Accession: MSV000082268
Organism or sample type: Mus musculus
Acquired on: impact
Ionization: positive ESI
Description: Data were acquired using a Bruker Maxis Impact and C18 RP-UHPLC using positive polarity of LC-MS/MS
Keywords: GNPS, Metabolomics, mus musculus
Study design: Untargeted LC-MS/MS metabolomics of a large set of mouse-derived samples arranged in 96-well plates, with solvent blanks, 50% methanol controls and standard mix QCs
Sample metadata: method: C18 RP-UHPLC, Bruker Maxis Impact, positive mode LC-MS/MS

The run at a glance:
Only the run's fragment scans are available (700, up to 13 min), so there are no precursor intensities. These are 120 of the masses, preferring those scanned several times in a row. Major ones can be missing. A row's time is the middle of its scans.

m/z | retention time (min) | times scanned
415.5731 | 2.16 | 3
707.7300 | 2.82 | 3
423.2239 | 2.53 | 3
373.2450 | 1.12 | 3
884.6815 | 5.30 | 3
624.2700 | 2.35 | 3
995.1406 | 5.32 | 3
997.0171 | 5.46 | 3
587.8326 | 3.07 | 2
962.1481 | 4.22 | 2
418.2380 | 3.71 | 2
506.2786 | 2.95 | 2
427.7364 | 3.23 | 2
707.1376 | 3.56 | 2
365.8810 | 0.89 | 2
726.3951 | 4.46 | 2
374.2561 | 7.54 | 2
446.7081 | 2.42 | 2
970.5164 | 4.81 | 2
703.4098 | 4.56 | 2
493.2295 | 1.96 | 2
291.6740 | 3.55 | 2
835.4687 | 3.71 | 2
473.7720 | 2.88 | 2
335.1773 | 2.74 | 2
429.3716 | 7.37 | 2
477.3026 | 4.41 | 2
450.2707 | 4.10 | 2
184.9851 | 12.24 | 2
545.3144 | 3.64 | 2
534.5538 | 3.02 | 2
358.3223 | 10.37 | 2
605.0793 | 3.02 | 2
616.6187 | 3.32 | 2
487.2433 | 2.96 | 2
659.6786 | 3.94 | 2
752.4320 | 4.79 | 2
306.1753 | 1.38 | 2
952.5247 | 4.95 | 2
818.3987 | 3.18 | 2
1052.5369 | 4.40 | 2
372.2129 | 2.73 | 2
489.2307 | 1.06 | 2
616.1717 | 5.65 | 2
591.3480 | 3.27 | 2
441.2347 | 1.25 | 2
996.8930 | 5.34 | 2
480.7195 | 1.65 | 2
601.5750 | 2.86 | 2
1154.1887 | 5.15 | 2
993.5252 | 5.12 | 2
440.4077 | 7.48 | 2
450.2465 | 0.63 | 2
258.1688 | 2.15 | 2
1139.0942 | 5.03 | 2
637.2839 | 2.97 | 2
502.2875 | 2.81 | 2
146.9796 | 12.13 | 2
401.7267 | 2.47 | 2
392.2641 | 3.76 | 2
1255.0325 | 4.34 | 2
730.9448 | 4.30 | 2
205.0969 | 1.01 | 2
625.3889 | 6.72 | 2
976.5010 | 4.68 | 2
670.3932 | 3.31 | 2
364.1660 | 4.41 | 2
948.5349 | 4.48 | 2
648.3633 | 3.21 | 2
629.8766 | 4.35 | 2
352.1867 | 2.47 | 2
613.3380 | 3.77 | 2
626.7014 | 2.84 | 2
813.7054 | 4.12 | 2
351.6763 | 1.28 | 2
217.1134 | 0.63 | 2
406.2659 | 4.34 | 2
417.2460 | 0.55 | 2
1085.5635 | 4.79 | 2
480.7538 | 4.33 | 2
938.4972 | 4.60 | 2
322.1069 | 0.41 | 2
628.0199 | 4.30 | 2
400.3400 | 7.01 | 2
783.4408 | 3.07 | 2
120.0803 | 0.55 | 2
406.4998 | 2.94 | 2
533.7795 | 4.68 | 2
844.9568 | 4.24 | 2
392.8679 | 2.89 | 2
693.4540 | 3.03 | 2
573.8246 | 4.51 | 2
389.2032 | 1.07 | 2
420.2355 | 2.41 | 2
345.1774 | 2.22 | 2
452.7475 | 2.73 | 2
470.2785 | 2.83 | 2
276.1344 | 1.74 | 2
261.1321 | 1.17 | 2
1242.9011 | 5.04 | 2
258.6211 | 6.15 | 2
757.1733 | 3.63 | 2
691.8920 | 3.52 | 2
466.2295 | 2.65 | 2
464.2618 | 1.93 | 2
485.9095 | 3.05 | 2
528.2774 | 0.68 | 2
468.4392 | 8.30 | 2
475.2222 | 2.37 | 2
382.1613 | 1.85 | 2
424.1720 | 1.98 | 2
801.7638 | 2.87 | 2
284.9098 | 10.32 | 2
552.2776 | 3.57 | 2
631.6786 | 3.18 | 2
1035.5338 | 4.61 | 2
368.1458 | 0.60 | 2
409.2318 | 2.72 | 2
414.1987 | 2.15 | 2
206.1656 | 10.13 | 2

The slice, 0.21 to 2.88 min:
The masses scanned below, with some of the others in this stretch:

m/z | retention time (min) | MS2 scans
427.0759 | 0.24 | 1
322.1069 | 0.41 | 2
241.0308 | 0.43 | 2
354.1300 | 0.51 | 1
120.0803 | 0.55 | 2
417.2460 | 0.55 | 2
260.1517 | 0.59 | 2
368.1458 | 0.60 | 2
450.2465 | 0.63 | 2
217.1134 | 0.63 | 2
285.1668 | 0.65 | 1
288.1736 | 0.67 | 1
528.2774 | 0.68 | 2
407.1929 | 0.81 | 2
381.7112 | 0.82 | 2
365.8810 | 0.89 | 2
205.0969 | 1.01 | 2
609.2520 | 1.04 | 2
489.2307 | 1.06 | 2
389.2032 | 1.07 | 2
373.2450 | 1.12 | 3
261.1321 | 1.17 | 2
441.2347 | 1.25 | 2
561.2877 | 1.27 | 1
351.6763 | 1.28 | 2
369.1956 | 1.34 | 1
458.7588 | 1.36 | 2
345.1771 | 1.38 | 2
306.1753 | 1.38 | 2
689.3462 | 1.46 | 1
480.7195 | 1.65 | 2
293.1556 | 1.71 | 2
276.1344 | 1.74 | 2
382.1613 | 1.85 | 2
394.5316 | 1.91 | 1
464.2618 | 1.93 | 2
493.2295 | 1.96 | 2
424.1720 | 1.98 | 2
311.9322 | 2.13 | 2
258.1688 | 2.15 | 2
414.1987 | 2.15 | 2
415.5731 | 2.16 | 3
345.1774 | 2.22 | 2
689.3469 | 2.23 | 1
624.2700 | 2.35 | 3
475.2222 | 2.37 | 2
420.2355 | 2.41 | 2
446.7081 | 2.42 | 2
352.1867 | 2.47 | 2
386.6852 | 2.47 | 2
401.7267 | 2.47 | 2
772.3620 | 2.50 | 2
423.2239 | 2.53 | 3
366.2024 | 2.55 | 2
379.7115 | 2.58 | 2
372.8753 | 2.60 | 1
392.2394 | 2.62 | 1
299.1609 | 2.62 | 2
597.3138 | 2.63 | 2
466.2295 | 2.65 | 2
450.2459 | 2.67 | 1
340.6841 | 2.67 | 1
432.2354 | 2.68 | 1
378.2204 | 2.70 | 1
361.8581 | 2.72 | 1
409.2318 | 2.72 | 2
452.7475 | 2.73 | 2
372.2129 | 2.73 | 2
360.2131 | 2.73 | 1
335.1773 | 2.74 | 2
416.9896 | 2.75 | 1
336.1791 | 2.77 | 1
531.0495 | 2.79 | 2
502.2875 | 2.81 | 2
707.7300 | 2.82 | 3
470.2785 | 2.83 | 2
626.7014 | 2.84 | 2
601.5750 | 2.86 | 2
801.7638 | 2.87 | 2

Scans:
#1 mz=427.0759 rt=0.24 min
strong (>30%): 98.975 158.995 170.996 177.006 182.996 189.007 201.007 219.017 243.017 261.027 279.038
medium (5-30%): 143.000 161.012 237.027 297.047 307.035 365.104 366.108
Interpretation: Candidate ion formulas, none certain: C17H19N2O9S+ 0.12. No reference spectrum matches.

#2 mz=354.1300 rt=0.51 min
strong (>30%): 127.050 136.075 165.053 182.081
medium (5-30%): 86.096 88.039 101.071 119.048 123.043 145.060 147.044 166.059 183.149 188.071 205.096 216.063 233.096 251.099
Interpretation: Fragments with one fitting formula: 101.071 C4H9N2O+, 88.039 C3H6NO2+, 86.096 C5H12N+. Candidate ion formulas, none certain: C12H24N3O7S+ 0.13. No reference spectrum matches.

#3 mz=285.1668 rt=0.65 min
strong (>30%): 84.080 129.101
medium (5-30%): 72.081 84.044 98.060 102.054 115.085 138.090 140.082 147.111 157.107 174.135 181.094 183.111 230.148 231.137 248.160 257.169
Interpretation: Fragments with one fitting formula: 115.085 C5H11N2O+, 84.080 C5H10N+, 72.081 C4H10N+. No formula scored well. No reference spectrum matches.

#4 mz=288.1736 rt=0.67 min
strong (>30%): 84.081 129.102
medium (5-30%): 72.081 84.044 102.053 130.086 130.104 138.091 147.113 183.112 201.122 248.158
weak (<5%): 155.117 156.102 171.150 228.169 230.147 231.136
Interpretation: Fragments with one fitting formula: 102.053 C4H8NO2+, 84.081 C5H10N+, 84.044 C4H6NO+, 72.081 C4H10N+. Candidate ion formulas, none certain: C13H26N3O2S+ 0.15. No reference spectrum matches.

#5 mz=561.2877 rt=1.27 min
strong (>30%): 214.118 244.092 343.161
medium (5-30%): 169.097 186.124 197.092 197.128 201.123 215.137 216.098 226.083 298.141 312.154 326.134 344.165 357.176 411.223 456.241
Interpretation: Ion C23H41N6O10+, likely [M+H]+ of C23H40N6O10; structure open. Class: Carboxylic acids and derivatives. A better scan would help confirm this.
Ranked candidates for C23H40N6O10 [M+H]+:
CCC(C)C(NC(=O)C(CCC(=O)O)NC(=O)C(CC(N)=O)NC(=O)C(N)C(C)C)C(=O)NC(CO)C(=O)O (in silico) 12%
none of these 88%
Peak assignments:
169.097 C8H13N2O2+
197.092 C9H13N2O3+
197.128 C10H17N2O2+
215.137 C10H19N2O3+
312.154 C14H22N3O5+
326.134 C14H20N3O6+
456.241 C20H34N5O7+

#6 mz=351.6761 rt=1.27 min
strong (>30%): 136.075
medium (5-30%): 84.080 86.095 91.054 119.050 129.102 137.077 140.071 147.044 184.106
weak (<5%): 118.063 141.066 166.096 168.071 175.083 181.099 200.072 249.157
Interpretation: Fragments with one fitting formula: 140.071 C7H10NO2+, 86.095 C5H12N+, 84.080 C5H10N+. No formula scored well. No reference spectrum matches.

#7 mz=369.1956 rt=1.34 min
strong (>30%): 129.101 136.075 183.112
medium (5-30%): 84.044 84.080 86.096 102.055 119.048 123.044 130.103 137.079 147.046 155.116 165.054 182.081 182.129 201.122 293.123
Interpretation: Fragments with one fitting formula: 102.055 C4H8NO2+, 86.096 C5H12N+, 84.080 C5H10N+. No formula scored well. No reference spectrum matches.

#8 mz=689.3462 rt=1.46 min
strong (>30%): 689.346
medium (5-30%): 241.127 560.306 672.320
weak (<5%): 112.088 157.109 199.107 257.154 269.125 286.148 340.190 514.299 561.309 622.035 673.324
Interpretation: Mass differences fit NH3 to 672.320, C5H7NO3 to 560.306. Candidate ion formulas, none certain: C32H53N2O14+ 0.26. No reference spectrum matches.

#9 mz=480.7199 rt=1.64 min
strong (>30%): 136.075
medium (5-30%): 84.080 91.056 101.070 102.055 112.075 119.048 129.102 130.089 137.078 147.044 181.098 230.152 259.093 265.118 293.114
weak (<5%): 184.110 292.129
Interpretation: Fragments with one fitting formula: 102.055 C4H8NO2+, 101.070 C4H9N2O+, 84.080 C5H10N+. No formula scored well. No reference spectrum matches.

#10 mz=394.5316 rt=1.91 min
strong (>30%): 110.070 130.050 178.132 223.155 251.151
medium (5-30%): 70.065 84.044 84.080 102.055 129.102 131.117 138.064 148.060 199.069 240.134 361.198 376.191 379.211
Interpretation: Fragments with one fitting formula: 102.055 C4H8NO2+, 84.080 C5H10N+, 70.065 C4H8N+. No formula scored well. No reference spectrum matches.

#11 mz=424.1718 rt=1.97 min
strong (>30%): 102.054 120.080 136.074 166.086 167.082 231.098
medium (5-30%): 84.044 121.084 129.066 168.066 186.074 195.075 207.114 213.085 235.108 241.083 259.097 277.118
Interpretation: Tentatively Glu-Glu-Phe, NC(CCC(=O)O)C(=O)NC(CCC(=O)O)C(=O)NC(Cc1ccccc1)C(=O)O or a related isomer (C19H25N3O8, [M+H]+). Class: Polypeptides.
Peak assignments:
84.044 C4H6NO+
102.054 C4H8NO2+
129.066 C5H9N2O2+
136.074 C8H10NO+
166.086 C9H12NO2+
167.082 C8H11N2O2+
168.066 C8H10NO3+
186.074 C8H12NO4+
195.075 C9H11N2O3+
207.114 C16H15+
213.085 C9H13N2O4+
241.083 C15H13O3+
277.118 C14H17N2O4+

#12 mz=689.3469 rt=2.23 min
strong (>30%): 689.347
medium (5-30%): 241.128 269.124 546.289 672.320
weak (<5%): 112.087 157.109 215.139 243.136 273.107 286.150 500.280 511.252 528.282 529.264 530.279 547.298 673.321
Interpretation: Mass differences fit NH3 to 672.320. Candidate ion formulas, none certain: C32H53N2O14+ 0.21; C38H49N4O8+ 0.09. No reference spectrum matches.

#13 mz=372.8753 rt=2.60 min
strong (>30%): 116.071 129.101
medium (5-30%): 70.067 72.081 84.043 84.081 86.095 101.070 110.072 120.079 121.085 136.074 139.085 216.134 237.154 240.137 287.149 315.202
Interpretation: Fragments with one fitting formula: 116.071 C5H10NO2+, 101.070 C4H9N2O+, 86.095 C5H12N+, 84.081 C5H10N+, 72.081 C4H10N+. No formula scored well. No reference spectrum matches.

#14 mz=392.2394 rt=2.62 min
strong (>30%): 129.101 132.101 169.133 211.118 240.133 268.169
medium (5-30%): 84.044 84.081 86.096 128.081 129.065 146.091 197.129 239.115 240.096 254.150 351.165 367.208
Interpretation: Fragments with one fitting formula: 86.096 C5H12N+, 84.081 C5H10N+. No formula scored well. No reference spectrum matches.

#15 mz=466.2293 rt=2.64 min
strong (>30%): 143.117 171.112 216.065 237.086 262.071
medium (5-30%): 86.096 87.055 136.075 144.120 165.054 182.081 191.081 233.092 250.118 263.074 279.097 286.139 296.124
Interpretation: Ion C21H32N5O7+, likely [M+H]+ of C21H31N5O7; structure open. A better scan would help confirm this.
Ranked candidates for C21H31N5O7 [M+H]+:
CC(C)CC(NC(=O)CN)C(=O)NC(CC(N)=O)C(=O)NC(Cc1ccc(O)cc1)C(=O)O (in silico) 14%
CCC(C)C(NC(=O)CN)C(=O)NC(CC(N)=O)C(=O)NC(Cc1ccc(O)cc1)C(=O)O (in silico) 3%
none of these 83%
Peak assignments:
86.096 C5H12N+
87.055 C3H7N2O+
136.075 C8H10NO+
143.117 C7H15N2O+
165.054 C9H9O3+
171.112 C8H15N2O2+
182.081 C9H12NO3+
191.081 C10H11N2O2+
216.065 C12H10NO3+
262.071 C13H12NO5+

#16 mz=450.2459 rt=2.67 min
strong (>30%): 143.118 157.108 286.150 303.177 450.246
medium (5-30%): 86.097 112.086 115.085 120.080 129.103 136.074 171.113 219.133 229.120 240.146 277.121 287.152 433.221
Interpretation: Tentatively Arg-Gln-Phe, NC(=O)CCC(NC(=O)C(N)CCCN=C(N)N)C(=O)NC(Cc1ccccc1)C(=O)O or a related isomer (C20H31N7O5, [M+H]+). Class: Polypeptides.
Peak assignments:
86.097 C5H12N+
112.086 C5H10N3+
115.085 C5H11N2O+
136.074 C8H10NO+
143.118 C7H15N2O+
157.108 C6H13N4O+
171.113 C8H15N2O2+
433.221 C20H29N6O5+ (NH3 lost)
450.246 precursor

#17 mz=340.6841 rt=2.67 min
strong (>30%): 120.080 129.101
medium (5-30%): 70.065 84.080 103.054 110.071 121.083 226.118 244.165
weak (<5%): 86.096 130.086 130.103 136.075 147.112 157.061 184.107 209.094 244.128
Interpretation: Fragments with one fitting formula: 84.080 C5H10N+, 70.065 C4H8N+. No formula scored well. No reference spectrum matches.

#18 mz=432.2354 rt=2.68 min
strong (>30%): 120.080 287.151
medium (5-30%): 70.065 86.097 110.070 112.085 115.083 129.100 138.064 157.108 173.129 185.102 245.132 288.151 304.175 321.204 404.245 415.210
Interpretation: Elutes with scan 16, and together they fit one molecule, C20H31N7O5, as [M+H]+ there and [M+H-H2O]+ here. That would make the ion C20H30N7O4+.
Peak assignments:
70.065 C4H8N+
86.097 C5H12N+
110.070 C5H8N3+
112.085 C5H10N3+
138.064 C6H8N3O+
173.129 C8H17N2O2+
185.102 C7H13N4O2+
287.151 C15H19N4O2+
304.175 C15H22N5O2+
415.210 C20H27N6O4+ (NH3 lost)

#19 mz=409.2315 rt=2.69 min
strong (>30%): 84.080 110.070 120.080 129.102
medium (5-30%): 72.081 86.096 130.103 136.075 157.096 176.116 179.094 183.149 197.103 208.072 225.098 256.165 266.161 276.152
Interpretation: Fragments with one fitting formula: 86.096 C5H12N+, 84.080 C5H10N+, 72.081 C4H10N+. Candidate ion formulas, none certain: C21H33N2O6+ 0.12. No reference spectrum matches.

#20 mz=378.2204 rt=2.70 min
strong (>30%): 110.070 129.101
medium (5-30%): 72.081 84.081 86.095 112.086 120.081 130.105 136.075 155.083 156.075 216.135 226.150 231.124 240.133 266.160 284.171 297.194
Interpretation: Ion formula probably C16H32N3O7+. Another ion of the same compound would help confirm this.
Peak assignments:
72.081 C4H10N+
84.081 C5H10N+
86.095 C5H12N+
110.070 C5H8N3+
112.086 C5H10N3+
136.075 C8H10NO+
155.083 C12H11+
156.075 C6H10N3O2+

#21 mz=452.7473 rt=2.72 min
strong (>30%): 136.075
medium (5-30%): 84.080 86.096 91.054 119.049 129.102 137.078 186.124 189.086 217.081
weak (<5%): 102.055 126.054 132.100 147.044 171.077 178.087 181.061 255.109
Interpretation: Fragments with one fitting formula: 86.096 C5H12N+, 84.080 C5H10N+. No formula scored well. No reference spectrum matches.

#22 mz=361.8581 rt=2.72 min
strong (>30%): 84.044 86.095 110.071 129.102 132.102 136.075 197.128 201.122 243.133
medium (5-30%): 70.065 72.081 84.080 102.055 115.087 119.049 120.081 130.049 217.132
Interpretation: Fragments with one fitting formula: 115.087 C5H11N2O+, 102.055 C4H8NO2+, 86.095 C5H12N+, 84.080 C5H10N+, 84.044 C4H6NO+, 72.081 C4H10N+, 70.065 C4H8N+. No formula scored well. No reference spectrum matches.

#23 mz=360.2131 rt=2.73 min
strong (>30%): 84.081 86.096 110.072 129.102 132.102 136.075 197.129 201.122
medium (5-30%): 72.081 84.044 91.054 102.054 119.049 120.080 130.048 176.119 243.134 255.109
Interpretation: Ion C16H30N3O6+, likely [M+H]+ of C16H29N3O6; structure open. A better scan would help confirm this.
Ranked candidates for C16H29N3O6 [M+H]+:
Val-Glu-Leu, CC(C)CC(NC(=O)C(CCC(=O)O)NC(=O)C(N)C(C)C)C(=O)O 12%
Val-Glu-Ile, CCC(C)C(NC(=O)C(CCC(=O)O)NC(=O)C(N)C(C)C)C(=O)O 4%
Glu-Val-Leu, CC(C)CC(NC(=O)C(NC(=O)C(N)CCC(=O)O)C(C)C)C(=O)O 4%
none of these 80%
Peak assignments:
72.081 C4H10N+
84.044 C4H6NO+
84.081 C5H10N+
86.096 C5H12N+
91.054 C7H7+
102.054 C4H8NO2+
119.049 C8H7O+
130.048 C5H8NO3+
132.102 C6H14NO2+
136.075 C8H10NO+
201.122 C9H17N2O3+
243.134 C11H19N2O4+

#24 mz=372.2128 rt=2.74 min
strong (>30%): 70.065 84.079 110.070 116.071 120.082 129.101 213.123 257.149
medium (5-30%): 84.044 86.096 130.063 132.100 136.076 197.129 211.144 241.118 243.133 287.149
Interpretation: Ion C17H30N3O6+, likely [M+H]+ of C17H29N3O6; structure open. A better scan would help confirm this.
Peak assignments:
70.065 C4H8N+
84.044 C4H6NO+
84.079 C5H10N+
86.096 C5H12N+
110.070 C5H8N3+
116.071 C5H10NO2+
130.063 C9H8N+
132.100 C6H14NO2+
136.076 C8H10NO+
197.129 C10H17N2O2+
211.144 C11H19N2O2+
243.133 C11H19N2O4+
257.149 C12H21N2O4+
287.149 C14H23O6+ (C3H7N3 lost)

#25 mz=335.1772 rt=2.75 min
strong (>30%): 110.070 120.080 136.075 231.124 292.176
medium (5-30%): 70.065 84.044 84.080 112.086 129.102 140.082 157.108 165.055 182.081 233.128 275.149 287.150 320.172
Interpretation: Fragments with one fitting formula: 84.080 C5H10N+, 70.065 C4H8N+. No formula scored well. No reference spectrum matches.

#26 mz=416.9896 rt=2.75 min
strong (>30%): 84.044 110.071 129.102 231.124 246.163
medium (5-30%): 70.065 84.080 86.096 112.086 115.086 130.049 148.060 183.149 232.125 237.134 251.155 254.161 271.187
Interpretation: Fragments with one fitting formula: 115.086 C5H11N2O+, 86.096 C5H12N+, 84.080 C5H10N+, 84.044 C4H6NO+, 70.065 C4H8N+. No formula scored well. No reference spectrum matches.

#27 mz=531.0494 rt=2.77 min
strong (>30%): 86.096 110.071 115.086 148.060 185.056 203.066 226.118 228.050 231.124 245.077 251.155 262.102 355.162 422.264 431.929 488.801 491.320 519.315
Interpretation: Fragments with one fitting formula: 115.086 C5H11N2O+, 86.096 C5H12N+. No formula scored well. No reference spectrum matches.

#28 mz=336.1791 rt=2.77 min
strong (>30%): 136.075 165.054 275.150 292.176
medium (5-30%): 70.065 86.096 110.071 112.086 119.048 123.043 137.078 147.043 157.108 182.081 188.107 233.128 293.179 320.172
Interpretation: Ion C18H26NO5+, likely [M+H]+ of C18H25NO5; structure open.
Peak assignments:
70.065 C4H8N+
86.096 C5H12N+
119.048 C8H7O+
123.043 C7H7O2+
136.075 C8H10NO+
147.043 C9H7O2+
165.054 C9H9O3+
182.081 C9H12NO3+
188.107 C12H14NO+

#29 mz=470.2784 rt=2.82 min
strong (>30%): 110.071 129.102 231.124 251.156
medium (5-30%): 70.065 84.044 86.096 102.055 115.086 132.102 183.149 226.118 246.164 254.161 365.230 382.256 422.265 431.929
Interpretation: Fragments with one fitting formula: 115.086 C5H11N2O+, 102.055 C4H8NO2+, 86.096 C5H12N+, 70.065 C4H8N+. No formula scored well. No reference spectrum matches.

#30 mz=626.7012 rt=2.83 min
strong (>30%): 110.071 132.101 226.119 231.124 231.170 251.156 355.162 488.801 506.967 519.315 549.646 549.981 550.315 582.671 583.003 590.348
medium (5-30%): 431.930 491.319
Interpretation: No formula scored well. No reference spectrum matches.

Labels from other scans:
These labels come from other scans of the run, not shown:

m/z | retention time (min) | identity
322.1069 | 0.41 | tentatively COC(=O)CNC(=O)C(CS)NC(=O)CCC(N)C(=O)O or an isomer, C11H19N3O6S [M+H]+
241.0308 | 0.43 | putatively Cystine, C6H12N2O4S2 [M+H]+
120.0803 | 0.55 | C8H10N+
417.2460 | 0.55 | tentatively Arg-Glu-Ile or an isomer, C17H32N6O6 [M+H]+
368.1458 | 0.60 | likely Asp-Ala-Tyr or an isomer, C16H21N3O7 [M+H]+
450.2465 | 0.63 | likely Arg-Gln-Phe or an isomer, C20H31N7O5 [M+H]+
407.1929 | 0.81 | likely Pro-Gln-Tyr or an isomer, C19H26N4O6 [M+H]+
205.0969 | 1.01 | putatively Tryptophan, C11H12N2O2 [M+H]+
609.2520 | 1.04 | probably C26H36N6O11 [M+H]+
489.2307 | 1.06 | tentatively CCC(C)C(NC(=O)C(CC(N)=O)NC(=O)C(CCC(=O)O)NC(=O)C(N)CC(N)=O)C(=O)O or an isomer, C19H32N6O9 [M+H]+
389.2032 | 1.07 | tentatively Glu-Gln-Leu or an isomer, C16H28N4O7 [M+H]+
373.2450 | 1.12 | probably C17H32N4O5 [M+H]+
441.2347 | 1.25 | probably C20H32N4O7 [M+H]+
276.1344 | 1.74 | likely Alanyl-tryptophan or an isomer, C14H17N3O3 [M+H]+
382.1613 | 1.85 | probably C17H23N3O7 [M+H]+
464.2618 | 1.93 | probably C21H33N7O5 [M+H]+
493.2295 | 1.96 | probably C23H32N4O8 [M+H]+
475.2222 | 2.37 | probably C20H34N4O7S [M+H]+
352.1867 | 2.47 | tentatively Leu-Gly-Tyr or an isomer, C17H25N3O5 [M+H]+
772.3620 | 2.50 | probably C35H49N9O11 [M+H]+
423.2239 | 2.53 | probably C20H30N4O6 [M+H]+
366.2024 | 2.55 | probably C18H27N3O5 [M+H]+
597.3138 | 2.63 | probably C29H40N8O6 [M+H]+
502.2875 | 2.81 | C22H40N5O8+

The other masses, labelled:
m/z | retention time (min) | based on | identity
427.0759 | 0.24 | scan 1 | no label
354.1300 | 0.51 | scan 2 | no label
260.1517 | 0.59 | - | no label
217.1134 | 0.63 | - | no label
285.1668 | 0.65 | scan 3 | no label
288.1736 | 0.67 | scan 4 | no label
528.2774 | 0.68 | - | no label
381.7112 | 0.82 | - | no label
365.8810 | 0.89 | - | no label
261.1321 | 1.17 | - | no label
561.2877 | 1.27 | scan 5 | probably C23H40N6O10 [M+H]+
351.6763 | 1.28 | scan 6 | no label
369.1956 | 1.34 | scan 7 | no label
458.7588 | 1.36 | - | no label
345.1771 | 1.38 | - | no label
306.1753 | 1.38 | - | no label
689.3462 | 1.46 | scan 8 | no label
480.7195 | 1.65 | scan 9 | no label
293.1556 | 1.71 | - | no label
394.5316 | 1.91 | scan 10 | no label
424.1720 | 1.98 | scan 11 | tentatively Glu-Glu-Phe or an isomer, C19H25N3O8 [M+H]+
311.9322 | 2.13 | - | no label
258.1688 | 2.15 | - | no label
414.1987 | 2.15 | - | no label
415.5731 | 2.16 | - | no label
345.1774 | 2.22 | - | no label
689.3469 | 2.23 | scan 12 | no label
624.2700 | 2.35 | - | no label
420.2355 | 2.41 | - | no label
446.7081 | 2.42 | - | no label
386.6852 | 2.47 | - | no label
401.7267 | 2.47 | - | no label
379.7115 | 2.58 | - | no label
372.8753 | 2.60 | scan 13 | no label
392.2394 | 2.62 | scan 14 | no label
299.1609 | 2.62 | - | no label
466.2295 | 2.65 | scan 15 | probably C21H31N5O7 [M+H]+
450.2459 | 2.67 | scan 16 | tentatively Arg-Gln-Phe or an isomer, C20H31N7O5 [M+H]+
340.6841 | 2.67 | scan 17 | no label
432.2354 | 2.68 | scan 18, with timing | probably [M+H-H2O]+ of the molecule that gives 450.2459 (tentatively Arg-Gln-Phe or an isomer)
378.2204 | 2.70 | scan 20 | tentatively C16H32N3O7+
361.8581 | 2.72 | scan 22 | no label
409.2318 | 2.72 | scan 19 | no label
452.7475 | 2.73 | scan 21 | no label
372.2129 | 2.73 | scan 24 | probably C17H29N3O6 [M+H]+
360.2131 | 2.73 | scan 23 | probably C16H29N3O6 [M+H]+
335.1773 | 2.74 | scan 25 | no label
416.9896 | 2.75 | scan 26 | no label
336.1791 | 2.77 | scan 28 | probably C18H25NO5 [M+H]+
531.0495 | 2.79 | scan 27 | no label
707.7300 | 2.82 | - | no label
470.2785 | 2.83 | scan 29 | no label
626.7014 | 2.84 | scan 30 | no label
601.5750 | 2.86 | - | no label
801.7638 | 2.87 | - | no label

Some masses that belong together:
- At 2.67 min, 2 masses probably come from one molecule, tentatively Arg-Gln-Phe or an isomer (C20H31N7O5): 450.2459 [M+H]+ and 432.2354 [M+H-H2O]+.